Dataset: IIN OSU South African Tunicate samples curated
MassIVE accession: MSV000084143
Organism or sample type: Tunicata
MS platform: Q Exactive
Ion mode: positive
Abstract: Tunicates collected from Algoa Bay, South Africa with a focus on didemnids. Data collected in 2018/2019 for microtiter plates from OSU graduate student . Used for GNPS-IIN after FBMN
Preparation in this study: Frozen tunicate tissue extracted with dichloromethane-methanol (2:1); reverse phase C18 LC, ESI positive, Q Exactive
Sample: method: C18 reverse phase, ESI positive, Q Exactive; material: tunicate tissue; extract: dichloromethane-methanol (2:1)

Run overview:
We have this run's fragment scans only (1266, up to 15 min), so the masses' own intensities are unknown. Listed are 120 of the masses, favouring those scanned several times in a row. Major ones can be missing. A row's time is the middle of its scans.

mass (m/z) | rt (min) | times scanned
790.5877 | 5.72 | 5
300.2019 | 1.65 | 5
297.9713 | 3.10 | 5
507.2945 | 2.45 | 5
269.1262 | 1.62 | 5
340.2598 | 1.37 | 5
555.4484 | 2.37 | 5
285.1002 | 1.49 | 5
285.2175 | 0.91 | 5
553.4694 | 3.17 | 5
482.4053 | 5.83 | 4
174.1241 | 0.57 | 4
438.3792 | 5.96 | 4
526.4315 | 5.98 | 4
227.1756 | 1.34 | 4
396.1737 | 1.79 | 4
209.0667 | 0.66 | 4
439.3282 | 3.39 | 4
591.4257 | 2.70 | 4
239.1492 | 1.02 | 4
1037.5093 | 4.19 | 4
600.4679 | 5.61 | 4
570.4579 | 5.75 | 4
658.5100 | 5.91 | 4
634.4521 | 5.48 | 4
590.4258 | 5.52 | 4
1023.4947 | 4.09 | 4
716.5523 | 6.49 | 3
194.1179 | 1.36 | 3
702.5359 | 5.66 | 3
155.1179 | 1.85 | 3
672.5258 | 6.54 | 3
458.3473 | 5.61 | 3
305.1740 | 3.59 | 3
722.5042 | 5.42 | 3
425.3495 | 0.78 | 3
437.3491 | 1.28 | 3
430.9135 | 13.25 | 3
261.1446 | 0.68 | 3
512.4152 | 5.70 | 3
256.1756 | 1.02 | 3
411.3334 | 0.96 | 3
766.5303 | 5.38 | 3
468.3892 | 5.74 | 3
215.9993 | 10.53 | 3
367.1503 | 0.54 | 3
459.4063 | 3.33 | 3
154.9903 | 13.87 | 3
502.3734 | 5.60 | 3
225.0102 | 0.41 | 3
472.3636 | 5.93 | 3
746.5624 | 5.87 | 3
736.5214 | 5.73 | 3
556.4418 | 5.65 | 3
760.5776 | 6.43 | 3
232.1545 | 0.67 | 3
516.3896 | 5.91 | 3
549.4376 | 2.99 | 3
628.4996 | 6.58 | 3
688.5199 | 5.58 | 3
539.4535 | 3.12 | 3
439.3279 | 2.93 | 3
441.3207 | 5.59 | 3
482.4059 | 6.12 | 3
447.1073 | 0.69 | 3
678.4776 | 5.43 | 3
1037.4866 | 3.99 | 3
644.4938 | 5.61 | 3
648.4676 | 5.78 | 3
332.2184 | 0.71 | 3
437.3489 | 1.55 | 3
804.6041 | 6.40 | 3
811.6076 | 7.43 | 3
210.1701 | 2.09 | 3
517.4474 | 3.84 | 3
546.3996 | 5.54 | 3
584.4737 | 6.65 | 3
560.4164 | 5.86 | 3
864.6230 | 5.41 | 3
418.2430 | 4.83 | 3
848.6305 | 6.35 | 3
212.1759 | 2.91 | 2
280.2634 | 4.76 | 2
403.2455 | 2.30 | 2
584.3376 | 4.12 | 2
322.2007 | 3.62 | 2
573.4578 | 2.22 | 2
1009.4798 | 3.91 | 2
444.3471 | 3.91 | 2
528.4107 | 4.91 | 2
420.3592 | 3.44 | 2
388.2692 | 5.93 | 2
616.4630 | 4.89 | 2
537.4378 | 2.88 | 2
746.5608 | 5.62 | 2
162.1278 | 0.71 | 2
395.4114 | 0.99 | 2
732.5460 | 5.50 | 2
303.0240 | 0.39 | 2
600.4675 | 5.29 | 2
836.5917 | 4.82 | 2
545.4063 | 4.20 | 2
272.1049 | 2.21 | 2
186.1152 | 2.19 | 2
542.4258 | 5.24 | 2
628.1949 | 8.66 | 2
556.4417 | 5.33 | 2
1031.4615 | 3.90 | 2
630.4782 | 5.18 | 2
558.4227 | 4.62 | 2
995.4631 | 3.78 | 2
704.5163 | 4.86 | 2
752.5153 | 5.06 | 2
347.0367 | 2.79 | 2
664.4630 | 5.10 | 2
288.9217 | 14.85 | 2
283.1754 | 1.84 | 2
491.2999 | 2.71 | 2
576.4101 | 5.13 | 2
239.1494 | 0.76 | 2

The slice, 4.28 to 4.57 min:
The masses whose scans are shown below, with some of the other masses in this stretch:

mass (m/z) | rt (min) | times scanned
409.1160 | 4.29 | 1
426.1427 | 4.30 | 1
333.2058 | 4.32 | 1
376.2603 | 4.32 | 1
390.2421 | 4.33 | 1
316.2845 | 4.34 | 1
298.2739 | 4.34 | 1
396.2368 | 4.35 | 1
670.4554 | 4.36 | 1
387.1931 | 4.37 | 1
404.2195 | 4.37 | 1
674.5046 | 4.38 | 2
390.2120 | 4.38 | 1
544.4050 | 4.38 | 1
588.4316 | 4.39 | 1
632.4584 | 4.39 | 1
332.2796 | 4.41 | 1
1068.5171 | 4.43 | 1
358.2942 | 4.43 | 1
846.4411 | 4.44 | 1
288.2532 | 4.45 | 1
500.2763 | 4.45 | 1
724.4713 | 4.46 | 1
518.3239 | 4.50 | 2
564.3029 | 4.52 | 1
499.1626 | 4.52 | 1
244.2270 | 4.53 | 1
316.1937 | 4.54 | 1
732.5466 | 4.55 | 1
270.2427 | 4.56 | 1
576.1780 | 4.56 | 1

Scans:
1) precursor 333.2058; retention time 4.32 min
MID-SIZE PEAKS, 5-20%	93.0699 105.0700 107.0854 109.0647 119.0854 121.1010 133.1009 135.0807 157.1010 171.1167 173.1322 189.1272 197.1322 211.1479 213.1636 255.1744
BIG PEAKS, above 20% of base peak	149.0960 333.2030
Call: The ion is C20H29O4+. Estimated probability 1.00.

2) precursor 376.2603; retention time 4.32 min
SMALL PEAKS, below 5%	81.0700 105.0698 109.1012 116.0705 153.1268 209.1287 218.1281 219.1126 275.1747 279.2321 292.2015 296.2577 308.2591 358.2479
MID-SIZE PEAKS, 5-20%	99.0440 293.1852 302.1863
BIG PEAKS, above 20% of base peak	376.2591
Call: Peaks explained: 302.1863 C17H24N3O2+, 293.1852 C16H25N2O3+, 209.1287 C11H17N2O2+, 99.0440 C5H7O2+. Best ion formula, uncertain: C21H34N3O3+. Estimated probability 0.63.
Ranked candidates for C21H33N3O3 [M+H]+: CC(C)(C)C(=O)Nc1cc(NC(=O)C(C)(C)C)cc(NC(=O)C(C)(C)C)c1 0.18 | none of these 0.82

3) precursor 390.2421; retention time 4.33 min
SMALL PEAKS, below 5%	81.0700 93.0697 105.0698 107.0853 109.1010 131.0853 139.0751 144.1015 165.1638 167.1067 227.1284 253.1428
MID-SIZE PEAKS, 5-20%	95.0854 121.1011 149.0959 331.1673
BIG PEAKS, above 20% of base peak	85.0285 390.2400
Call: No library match. Ranked ion formulas (unconfirmed): C26H32NO2+ 0.64; C18H36N3O4S+ 0.27. Assuming C26H32NO2+: assigned ions: 331.1673 C23H23O2+, 149.0959 C10H13O+, 121.1011 C9H13+, 95.0854 C7H11+, 85.0285 C4H5O2+, 81.0700 C6H9+.

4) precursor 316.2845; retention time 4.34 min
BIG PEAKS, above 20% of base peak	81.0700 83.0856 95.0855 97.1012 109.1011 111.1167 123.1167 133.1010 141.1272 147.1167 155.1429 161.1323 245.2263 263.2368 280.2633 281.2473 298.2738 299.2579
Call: The ion is C18H38NO3+. Estimated probability 1.00.

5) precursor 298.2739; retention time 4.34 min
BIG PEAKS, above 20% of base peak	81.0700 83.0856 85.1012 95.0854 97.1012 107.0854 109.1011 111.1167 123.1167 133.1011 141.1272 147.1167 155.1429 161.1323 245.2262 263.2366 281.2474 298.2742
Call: The ion is C18H36NO2+. Estimated probability 1.00.

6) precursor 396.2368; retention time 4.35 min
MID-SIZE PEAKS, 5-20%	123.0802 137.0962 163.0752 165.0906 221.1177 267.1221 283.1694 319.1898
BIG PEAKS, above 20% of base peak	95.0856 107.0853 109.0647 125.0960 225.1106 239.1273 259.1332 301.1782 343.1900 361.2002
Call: Ion C21H34NO6+, likely [M+NH4]+ of C21H30O6; structure open. Estimated probability 0.98.

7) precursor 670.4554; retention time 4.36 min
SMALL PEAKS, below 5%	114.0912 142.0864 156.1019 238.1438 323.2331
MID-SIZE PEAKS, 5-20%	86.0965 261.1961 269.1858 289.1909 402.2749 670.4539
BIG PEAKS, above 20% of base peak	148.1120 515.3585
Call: Ion C37H60N5O6+, likely [M+H]+ of C37H59N5O6; structure open. Estimated probability 0.74.

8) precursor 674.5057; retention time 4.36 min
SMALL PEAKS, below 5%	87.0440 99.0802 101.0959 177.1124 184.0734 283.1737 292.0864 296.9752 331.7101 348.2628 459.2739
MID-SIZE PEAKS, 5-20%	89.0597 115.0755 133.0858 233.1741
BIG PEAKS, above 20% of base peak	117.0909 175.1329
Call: Fragment formulas: 175.1329 C9H19O3+, 117.0909 C6H13O2+, 89.0597 C4H9O2+. Tentatively PPG (11), CC(O)COC(C)COC(C)COC(C)COC(C)COC(C)COC(C)COC(C)COC(C)COC(C)COC(C)CO (C33H68O12, [M+NH4]+). Estimated probability 0.69. Likely class: Organooxygen compounds.
Ranked candidates for C33H68O12 [M+NH4]+: PPG (11), CC(O)COC(C)COC(C)COC(C)COC(C)COC(C)COC(C)COC(C)COC(C)COC(C)COC(C)CO 0.69 | none of these 0.31

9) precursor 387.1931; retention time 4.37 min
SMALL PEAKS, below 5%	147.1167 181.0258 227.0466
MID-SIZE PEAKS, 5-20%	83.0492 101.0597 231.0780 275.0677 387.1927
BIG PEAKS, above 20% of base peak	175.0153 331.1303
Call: Peaks explained: 331.1303 C17H19N2O5+, 275.0677 C13H11N2O5+, 83.0492 C5H7O+. Best ion formula, uncertain: C21H27N2O5+. Estimated probability 0.75.

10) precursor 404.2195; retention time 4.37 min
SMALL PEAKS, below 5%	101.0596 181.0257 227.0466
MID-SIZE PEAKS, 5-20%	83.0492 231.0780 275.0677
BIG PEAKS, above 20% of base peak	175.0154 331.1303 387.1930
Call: Likely metal adduct ion. Estimated probability 0.57.

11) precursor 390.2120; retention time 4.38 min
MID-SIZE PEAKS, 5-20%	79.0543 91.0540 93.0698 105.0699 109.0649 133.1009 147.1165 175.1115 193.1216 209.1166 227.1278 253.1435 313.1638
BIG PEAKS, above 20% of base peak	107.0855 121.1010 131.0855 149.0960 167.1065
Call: Ion C18H32NO8+, likely [M+NH4]+ of C18H28O8; structure open. Estimated probability 0.96.

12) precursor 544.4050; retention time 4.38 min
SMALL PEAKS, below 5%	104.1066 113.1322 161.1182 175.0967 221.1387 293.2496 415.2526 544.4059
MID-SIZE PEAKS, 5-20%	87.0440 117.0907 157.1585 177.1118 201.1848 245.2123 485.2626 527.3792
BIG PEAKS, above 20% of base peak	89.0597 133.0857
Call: Tentatively CCCCCCCCOCCOCCOCCOCCOCCOCCOCCOCCOCCO (C26H54O10, [M+NH4]+). Estimated probability 0.65. Likely class: Organooxygen compounds.
Ranked candidates for C26H54O10 [M+NH4]+: CCCCCCCCOCCOCCOCCOCCOCCOCCOCCOCCOCCO 0.65 | CCCCC(CC)COCCOCCOCCOCCOCCOCCOCCOCCOCCO 0.04 | none of these 0.31

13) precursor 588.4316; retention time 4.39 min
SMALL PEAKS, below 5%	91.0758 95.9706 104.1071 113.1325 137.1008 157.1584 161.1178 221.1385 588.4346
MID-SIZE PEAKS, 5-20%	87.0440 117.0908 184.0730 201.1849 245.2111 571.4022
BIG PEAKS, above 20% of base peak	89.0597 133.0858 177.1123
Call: Ion C28H62NO11+, likely [M+NH4]+ of C28H58O11; structure open. Estimated probability 0.94.
Ranked candidates for C28H58O11 [M+NH4]+: CCCCCCCCOCCOCCOCCOCCOCCOCCOCCOCCOCCOCCO 0.35 | CCCCC(CC)COCCOCCOCCOCCOCCOCCOCCOCCOCCOCCO 0.07 | none of these 0.58

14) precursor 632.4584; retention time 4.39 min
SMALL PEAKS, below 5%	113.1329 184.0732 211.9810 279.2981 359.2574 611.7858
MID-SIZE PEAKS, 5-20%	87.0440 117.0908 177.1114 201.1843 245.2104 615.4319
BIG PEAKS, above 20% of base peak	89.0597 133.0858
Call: Fragment formulas: 177.1114 C8H17O4+, 133.0858 C6H13O3+, 117.0908 C6H13O2+, 89.0597 C4H9O2+. Tentatively CCCCCCCCOCCOCCOCCOCCOCCOCCOCCOCCOCCOCCOCCO (C30H62O12, [M+NH4]+). Estimated probability 0.60.
Ranked candidates for C30H62O12 [M+NH4]+: CCCCCCCCOCCOCCOCCOCCOCCOCCOCCOCCOCCOCCOCCO 0.60 | none of these 0.40

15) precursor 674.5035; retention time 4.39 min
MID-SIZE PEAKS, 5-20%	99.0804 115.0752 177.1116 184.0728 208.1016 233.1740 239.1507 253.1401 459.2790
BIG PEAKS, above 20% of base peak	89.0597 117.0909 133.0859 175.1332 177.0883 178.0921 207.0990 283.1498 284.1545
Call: The ion is C33H72NO12+. A better scan would help confirm this. Estimated probability 0.97.

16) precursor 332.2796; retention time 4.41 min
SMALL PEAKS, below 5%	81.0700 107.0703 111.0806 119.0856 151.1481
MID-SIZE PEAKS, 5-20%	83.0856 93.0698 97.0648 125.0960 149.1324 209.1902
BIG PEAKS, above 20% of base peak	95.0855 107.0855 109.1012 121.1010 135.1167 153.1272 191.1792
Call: Ion C18H38NO4+, likely [M+NH4]+ of C18H34O4; structure open. Estimated probability 0.89.
Ranked candidates for C18H34O4 [M+NH4]+: CC(C)CC(C)(C#CC(C)(CC(C)C)OCCO)OCCO 0.29 | none of these 0.71

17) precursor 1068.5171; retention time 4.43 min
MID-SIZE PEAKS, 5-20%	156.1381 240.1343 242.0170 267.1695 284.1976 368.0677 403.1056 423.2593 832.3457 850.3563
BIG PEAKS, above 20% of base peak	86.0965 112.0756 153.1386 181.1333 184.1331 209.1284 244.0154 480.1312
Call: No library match. No confident formula. Fragments with one fitting formula: 153.1386 C9H17N2+, 86.0965 C5H12N+. Possible markers: 86.0965 (leucine or isoleucine immonium).

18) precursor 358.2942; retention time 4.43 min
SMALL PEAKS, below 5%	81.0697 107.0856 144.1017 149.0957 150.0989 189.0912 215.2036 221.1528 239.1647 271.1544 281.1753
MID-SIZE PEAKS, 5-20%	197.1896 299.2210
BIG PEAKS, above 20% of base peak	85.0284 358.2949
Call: [M+H]+ of CAR 13:0, C20H39NO4 (rule-based lipid annotation).

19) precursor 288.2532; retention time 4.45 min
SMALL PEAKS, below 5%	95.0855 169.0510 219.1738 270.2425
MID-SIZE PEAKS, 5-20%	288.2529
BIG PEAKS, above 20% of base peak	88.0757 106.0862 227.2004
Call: [M+H]+ of C16H33NO3: Lauryl diethanolamide, CCCCCCCCCCCC(=O)N(CCO)CCO, or an isomer much like it. Estimated probability 0.99. Likely class: Fatty Acyls.
Ranked candidates for C16H33NO3 [M+H]+: Lauryl diethanolamide, CCCCCCCCCCCC(=O)N(CCO)CCO 0.16 | none of these 0.84

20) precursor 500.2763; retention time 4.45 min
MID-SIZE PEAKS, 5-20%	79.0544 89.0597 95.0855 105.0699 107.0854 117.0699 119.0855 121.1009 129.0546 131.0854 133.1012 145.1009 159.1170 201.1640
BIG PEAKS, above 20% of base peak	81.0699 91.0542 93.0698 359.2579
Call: Fragments are those of a lysophosphatidylethanolamine. Mass fits LPE 20:5, C25H42NO7P, as [M+H]+. The chain is known only by its carbons and double bonds.

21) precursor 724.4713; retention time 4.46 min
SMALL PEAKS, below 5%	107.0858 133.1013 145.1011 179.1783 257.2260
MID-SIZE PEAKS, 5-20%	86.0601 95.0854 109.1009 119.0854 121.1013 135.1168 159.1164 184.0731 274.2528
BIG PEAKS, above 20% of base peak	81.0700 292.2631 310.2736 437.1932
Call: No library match. No confident formula. Fragments with one fitting formula: 135.1168 C10H15+, 119.0854 C9H11+, 95.0854 C7H11+, 86.0601 C4H8NO+, 81.0700 C6H9+.

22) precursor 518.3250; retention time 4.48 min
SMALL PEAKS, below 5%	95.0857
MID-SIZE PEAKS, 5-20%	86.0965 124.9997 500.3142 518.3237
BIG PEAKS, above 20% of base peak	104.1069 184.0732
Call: Assigned product ions: 184.0732 C5H15NO4P+, 124.9997 C2H6O4P+, 104.1069 C5H14NO+, 86.0965 C5H12N+. Fragments are those of a lysophosphatidylcholine. Mass fits LPC 18:3, C26H48NO7P, as [M+H]+.

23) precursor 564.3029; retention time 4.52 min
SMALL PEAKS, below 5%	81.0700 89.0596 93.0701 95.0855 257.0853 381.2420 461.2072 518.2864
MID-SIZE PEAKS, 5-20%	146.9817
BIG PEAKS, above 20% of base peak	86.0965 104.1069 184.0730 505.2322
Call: Tentatively the lipid LPC 20:5 (C28H48NO7P, [M+Na]+). Estimated probability 0.66.

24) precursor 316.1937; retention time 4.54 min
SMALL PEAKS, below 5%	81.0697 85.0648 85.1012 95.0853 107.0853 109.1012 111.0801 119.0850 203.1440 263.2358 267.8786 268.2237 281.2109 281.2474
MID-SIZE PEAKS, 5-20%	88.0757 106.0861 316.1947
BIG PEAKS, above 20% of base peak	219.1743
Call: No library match. Ranked ion formulas (unconfirmed): C16H30NO3S+ 0.81. If right, neutral C16H29NO3S, [M+H]+. Assuming C16H30NO3S+: fragments: 219.1743 C15H23O+, 106.0861 C4H12NO2+, 88.0757 C4H10NO+.

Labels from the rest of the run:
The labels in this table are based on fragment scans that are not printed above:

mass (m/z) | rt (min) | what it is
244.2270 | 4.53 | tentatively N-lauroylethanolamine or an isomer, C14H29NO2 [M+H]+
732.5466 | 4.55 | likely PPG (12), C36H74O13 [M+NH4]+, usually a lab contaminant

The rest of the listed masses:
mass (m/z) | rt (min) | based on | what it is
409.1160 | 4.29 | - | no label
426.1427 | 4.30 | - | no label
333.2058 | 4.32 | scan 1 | C20H29O4+
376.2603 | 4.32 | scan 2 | tentatively C21H34N3O3+
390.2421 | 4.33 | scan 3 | no label
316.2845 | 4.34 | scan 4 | C18H38NO3+
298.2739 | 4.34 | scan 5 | C18H36NO2+
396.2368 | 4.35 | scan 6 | probably C21H30O6 [M+NH4]+
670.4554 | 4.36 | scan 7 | probably C37H59N5O6 [M+H]+
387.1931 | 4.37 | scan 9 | tentatively C21H27N2O5+
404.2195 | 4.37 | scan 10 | probably a metal adduct ion
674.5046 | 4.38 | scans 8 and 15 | tentatively PPG (11), C33H68O12 [M+NH4]+, usually a lab contaminant
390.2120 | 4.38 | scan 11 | probably C18H28O8 [M+NH4]+
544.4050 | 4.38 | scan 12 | tentatively CCCCCCCCOCCOCCOCCOCCOCCOCCOCCOCCOCCO, C26H54O10 [M+NH4]+, usually a lab contaminant
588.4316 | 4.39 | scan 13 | probably C28H58O11 [M+NH4]+
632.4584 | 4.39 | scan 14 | tentatively CCCCCCCCOCCOCCOCCOCCOCCOCCOCCOCCOCCOCCOCCO, C30H62O12 [M+NH4]+, usually a lab contaminant
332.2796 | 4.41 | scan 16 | probably C18H34O4 [M+NH4]+
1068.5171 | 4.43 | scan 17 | no label
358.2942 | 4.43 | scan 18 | CAR 13:0, C20H39NO4 [M+H]+
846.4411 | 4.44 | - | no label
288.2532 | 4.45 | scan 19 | Lauryl diethanolamide or an isomer, C16H33NO3 [M+H]+, usually a lab contaminant
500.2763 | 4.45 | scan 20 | LPE 20:5, C25H42NO7P [M+H]+
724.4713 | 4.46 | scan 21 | no label
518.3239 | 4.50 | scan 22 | LPC 18:3, C26H48NO7P [M+H]+
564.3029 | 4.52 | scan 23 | tentatively LPC 20:5, C28H48NO7P [M+Na]+
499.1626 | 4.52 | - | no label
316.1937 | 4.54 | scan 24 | no label
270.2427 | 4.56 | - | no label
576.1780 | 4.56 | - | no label